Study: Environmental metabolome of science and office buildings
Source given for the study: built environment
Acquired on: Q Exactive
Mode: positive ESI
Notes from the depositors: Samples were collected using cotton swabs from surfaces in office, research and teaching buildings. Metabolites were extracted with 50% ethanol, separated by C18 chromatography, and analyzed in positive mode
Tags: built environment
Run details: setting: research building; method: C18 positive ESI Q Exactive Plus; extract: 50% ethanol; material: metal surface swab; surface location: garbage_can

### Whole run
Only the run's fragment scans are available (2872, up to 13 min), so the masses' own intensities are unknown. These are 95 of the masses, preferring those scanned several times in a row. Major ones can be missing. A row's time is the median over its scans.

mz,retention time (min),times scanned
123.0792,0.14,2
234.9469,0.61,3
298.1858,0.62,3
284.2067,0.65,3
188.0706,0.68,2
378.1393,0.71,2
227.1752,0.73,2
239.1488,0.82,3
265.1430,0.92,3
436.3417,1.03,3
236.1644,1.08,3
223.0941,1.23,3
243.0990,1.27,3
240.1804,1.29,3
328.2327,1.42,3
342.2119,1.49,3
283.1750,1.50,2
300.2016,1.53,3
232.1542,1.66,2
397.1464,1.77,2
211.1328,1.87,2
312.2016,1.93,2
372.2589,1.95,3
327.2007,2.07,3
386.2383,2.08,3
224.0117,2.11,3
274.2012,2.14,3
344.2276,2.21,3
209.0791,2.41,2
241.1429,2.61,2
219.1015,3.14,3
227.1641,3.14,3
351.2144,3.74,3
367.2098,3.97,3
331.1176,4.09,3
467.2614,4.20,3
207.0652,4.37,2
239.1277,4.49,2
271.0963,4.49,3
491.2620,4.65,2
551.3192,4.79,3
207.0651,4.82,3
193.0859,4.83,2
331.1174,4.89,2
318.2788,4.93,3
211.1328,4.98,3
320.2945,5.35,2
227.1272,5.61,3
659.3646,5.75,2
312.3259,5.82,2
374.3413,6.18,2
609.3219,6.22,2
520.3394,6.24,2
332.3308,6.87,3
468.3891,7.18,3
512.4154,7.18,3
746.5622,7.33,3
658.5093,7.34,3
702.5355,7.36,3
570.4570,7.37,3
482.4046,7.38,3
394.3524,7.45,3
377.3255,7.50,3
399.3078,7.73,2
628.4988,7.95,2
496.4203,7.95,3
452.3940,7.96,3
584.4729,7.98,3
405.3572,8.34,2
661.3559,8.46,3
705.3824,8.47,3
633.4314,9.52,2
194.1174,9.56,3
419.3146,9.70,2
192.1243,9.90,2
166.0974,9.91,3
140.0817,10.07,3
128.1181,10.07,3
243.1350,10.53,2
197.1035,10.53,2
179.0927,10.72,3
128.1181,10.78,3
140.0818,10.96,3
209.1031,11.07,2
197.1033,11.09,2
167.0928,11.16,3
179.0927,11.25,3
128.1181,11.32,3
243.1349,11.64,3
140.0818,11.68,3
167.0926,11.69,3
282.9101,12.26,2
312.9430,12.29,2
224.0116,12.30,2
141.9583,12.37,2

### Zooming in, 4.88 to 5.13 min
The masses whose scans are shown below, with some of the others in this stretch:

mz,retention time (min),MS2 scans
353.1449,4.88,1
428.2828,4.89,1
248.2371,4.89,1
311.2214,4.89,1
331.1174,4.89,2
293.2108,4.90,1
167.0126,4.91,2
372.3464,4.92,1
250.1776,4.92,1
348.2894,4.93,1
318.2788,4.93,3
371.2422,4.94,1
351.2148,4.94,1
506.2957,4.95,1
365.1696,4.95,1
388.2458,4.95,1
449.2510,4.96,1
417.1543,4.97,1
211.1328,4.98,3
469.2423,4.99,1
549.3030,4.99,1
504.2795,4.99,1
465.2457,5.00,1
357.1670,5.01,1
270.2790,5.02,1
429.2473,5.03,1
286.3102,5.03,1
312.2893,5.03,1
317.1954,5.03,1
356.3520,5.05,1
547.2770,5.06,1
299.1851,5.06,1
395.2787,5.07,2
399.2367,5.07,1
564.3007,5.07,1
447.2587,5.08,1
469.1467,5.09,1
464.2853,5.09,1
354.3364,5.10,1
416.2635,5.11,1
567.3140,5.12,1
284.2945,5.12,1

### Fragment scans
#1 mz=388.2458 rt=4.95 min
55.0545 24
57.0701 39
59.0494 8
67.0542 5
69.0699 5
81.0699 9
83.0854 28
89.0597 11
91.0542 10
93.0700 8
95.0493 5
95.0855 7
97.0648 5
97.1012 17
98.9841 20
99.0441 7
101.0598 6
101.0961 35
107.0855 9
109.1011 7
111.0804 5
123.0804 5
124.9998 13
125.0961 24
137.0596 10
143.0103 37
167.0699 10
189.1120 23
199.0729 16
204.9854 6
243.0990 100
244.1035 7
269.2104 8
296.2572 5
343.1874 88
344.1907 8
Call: Ion C16H39NO7P+, likely [M+NH4]+ of C16H35O7P; structure open.

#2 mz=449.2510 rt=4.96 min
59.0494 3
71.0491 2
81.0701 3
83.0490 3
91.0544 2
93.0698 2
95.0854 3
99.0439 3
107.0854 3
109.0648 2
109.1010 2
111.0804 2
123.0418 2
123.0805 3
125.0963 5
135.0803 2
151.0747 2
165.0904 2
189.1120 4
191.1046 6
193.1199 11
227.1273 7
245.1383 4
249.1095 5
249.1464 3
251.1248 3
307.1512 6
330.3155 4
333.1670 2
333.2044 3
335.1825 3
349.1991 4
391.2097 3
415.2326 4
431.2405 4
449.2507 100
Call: Ion C23H38NaO7+, likely [M+Na]+ of C23H38O7; structure open.

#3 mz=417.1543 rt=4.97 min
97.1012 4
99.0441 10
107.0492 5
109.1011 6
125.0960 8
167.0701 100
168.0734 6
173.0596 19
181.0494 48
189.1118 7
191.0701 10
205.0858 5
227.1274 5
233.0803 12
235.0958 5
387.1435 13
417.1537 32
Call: Tentatively Ciwujiatone, COc1cc(C(=O)C2COC(c3cc(OC)c(O)c(OC)c3)C2CO)cc(OC)c1O (C22H26O9, [M+H-H2O]+). Likely class: Furanoid lignans.
Candidates for C22H26O9 [M+H-H2O]+, with the chance of each: Ciwujiatone, COc1cc(C(=O)C2COC(c3cc(OC)c(O)c(OC)c3)C2CO)cc(OC)c1O 56%; COc1cc(C2OCC3C2COC3(O)c2cc(OC)c(O)c(OC)c2)cc(OC)c1O (in silico) 3%; not listed 41%

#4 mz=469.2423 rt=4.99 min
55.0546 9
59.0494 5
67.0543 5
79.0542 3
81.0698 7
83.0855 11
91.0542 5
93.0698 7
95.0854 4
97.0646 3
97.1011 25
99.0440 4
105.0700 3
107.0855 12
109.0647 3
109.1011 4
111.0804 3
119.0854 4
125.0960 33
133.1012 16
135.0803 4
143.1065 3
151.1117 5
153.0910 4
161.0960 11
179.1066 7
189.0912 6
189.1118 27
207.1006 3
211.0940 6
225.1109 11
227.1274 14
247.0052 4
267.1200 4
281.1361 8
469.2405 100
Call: Best ion formula, uncertain: C24H37O9+.

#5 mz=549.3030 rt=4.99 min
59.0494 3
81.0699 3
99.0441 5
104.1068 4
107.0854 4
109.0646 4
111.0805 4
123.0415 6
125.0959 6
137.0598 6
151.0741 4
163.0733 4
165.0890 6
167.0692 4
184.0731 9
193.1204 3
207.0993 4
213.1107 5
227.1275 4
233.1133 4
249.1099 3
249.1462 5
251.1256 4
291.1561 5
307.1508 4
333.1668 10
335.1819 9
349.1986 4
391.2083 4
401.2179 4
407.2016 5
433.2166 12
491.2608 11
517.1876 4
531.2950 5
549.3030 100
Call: Small ions: 137.0598 C8H9O2+, 125.0959 C8H13O+, 107.0854 C8H11+, 104.1068 C5H14NO+, 99.0441 C5H7O2+. Commonly read as 104.1068 (choline), though other structures fit.

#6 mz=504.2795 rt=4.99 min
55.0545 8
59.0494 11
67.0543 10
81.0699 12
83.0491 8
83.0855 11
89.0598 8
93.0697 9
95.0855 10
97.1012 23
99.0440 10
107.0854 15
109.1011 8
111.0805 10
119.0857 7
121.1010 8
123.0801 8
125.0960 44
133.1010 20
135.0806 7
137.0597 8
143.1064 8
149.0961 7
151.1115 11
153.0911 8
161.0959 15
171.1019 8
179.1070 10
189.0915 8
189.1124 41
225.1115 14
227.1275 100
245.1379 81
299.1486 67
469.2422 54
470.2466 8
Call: Ion C24H42NO10+, likely [M+NH4]+ of C24H38O10; structure open. This scan alone may not settle the call.

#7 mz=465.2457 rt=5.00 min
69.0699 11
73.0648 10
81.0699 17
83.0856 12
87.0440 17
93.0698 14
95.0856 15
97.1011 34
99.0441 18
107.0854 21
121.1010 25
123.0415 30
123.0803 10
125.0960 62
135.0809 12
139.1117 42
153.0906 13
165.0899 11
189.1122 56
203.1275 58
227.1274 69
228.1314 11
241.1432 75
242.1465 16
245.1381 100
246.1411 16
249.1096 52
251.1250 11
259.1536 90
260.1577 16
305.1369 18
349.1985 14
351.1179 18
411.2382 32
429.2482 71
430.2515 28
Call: Ranked ion formulas (unconfirmed): C23H38NaO8+, score 0.32. Small ions: 139.1117 C9H15O+, 125.0960 C8H13O+, 121.1010 C9H13+, 107.0854 C8H11+, 97.1011 C7H13+.

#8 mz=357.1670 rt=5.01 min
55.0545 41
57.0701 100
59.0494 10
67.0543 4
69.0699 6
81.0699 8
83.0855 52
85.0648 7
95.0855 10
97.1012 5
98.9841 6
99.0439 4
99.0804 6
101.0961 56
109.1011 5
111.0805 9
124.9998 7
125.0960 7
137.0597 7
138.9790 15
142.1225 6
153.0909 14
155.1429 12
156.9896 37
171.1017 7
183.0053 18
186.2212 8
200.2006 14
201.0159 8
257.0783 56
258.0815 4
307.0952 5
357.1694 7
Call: Ion C14H30O8P+, likely [M+H]+ of C14H29O8P; structure open.
Candidates for C14H29O8P [M+H]+, with the chance of each: CCCCOCCOP(=O)(OCCOCCCC)OCC(=O)O (in silico) 15%; not listed 85%

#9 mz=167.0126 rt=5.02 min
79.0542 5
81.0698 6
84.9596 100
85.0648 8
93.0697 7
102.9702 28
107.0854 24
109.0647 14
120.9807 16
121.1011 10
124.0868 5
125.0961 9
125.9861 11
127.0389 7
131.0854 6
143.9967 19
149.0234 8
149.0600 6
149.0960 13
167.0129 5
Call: Likely calcium adduct ion: CaC5H7N2O2+.

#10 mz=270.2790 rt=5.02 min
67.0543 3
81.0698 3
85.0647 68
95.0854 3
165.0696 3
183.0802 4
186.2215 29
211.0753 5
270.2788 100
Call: Best ion formula, uncertain: C17H36NO+.

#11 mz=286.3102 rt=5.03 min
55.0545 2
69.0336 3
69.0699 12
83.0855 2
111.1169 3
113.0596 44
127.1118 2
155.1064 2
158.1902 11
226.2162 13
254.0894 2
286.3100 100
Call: Composition C18H40NO+; not identified further. This scan alone may not settle the call.

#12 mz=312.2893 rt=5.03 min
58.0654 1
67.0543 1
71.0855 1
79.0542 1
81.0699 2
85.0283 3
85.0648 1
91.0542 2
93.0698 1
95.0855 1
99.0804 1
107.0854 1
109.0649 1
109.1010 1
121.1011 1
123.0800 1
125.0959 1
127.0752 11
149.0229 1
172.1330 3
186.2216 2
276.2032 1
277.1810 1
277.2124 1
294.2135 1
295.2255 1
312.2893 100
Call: Ion C19H38NO2+, likely [M]+ of C19H38NO2; structure open.

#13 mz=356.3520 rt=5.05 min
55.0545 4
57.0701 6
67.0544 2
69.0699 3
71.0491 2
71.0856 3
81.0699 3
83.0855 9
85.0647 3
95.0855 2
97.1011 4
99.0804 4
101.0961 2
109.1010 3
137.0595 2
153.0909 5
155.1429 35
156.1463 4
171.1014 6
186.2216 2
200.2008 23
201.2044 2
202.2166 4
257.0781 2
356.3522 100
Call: Best ion formula, uncertain: C22H46NO2+.

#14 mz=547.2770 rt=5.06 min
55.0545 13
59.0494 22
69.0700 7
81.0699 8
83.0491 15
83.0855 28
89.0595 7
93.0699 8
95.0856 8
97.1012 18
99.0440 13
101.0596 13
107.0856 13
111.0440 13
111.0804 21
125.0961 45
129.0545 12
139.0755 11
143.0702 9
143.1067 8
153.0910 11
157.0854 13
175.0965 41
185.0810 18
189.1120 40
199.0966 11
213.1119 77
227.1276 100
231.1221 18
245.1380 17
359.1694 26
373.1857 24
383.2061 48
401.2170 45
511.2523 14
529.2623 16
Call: Best ion formula, uncertain: C26H43O12+. Another ion of the same compound would help confirm this.

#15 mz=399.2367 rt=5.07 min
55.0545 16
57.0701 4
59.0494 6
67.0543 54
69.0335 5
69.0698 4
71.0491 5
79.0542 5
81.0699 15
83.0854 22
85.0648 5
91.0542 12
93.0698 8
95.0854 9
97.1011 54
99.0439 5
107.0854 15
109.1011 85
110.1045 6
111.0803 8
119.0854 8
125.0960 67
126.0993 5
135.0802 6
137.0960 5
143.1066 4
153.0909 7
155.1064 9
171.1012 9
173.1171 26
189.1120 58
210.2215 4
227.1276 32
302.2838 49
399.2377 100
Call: Ion C21H35O7+, likely [M+H]+ of C21H34O7; structure open.

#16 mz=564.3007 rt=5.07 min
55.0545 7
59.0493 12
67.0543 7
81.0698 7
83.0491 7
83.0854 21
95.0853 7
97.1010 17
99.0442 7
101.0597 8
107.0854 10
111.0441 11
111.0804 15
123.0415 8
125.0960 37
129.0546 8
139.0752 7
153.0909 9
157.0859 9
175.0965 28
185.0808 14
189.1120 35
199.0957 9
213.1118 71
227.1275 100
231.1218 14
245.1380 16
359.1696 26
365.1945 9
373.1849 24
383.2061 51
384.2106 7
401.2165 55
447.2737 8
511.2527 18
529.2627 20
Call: Ion C26H46NO12+, likely [M+NH4]+ of C26H42O12; structure open.

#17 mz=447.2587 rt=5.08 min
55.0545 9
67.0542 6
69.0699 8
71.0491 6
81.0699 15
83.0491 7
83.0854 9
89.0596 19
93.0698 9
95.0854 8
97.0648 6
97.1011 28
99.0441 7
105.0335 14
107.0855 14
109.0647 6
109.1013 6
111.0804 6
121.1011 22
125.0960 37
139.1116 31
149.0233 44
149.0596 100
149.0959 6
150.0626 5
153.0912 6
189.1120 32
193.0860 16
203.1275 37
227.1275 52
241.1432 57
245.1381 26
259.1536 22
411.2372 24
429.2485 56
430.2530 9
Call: Best ion formula, uncertain: C22H39O9+.

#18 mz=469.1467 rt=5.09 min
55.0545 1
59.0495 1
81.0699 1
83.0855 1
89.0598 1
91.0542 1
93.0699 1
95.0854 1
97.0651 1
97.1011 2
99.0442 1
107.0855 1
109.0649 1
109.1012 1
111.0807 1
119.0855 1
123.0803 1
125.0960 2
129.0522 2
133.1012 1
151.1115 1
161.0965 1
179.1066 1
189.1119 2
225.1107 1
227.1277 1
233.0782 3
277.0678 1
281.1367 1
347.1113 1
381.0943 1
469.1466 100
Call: Ion C23H26NaO9+, likely [M+Na]+ of C23H26O9; structure open.

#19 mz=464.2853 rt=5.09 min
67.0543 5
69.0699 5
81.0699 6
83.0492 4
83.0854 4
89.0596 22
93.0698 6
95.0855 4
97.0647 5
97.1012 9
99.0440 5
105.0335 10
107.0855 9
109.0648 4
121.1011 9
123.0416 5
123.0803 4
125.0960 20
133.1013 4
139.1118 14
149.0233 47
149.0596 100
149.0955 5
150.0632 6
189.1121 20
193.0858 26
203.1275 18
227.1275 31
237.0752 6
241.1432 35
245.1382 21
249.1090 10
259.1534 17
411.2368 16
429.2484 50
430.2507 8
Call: Best ion formula, uncertain: C22H42NO9+.

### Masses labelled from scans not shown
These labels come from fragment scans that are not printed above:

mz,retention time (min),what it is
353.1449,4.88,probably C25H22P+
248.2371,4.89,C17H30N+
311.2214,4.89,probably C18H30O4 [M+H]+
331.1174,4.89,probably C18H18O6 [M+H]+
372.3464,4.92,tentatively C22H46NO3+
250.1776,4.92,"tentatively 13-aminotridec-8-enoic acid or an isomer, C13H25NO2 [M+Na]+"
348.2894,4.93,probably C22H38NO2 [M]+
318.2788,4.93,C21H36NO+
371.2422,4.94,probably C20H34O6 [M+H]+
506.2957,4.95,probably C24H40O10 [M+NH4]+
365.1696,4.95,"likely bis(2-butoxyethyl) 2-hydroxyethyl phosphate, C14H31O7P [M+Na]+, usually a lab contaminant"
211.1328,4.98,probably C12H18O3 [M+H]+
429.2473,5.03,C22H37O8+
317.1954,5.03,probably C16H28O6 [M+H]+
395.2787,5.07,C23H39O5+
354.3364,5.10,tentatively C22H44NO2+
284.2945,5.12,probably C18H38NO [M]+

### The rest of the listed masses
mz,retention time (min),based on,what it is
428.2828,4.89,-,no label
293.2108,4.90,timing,probably [M+H-H2O]+ of the molecule that gives 311.2214 (C18H30O4)
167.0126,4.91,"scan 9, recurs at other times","probably a calcium adduct ion (perhaps background, or a peak's tail)"
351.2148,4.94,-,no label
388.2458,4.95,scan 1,probably C16H35O7P [M+NH4]+
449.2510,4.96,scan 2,probably C23H38O7 [M+Na]+
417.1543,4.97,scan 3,"tentatively Ciwujiatone, C22H26O9 [M+H-H2O]+"
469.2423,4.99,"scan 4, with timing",probably [M+H-H2O]+ of the molecule that gives 504.2795 (C24H38O10)
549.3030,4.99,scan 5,no label
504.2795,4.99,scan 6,probably C24H38O10 [M+NH4]+
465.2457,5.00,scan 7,no label
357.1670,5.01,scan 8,probably C14H29O8P [M+H]+
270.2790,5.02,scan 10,tentatively C17H36NO+
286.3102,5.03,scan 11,probably C18H40NO+
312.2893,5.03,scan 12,probably C19H38NO2 [M]+
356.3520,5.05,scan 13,tentatively C22H46NO2+
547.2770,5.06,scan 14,tentatively C26H43O12+
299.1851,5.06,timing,probably [M+H-H2O]+ of the molecule that gives 317.1954 (C16H28O6)
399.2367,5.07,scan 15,probably C21H34O7 [M+H]+
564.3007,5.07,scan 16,probably C26H42O12 [M+NH4]+
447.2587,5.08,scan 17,tentatively C22H39O9+
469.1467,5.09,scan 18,probably C23H26O9 [M+Na]+
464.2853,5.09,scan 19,tentatively C22H42NO9+
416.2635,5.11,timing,probably [M+NH4]+ of the molecule that gives 399.2367 (C21H34O7)
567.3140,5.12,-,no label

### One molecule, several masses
- At 4.89 min, 2 masses probably come from one molecule, C18H30O4: 311.2214 [M+H]+ and 293.2108 [M+H-H2O]+.
- At 4.99 min, 2 masses probably come from one molecule, C24H38O10: 504.2795 [M+NH4]+ and 469.2423 [M+H-H2O]+.
- At 5.03 min, 2 masses probably come from one molecule, C16H28O6: 317.1954 [M+H]+ and 299.1851 [M+H-H2O]+.
- At 5.07 min, 2 masses probably come from one molecule, C21H34O7: 399.2367 [M+H]+ and 416.2635 [M+NH4]+.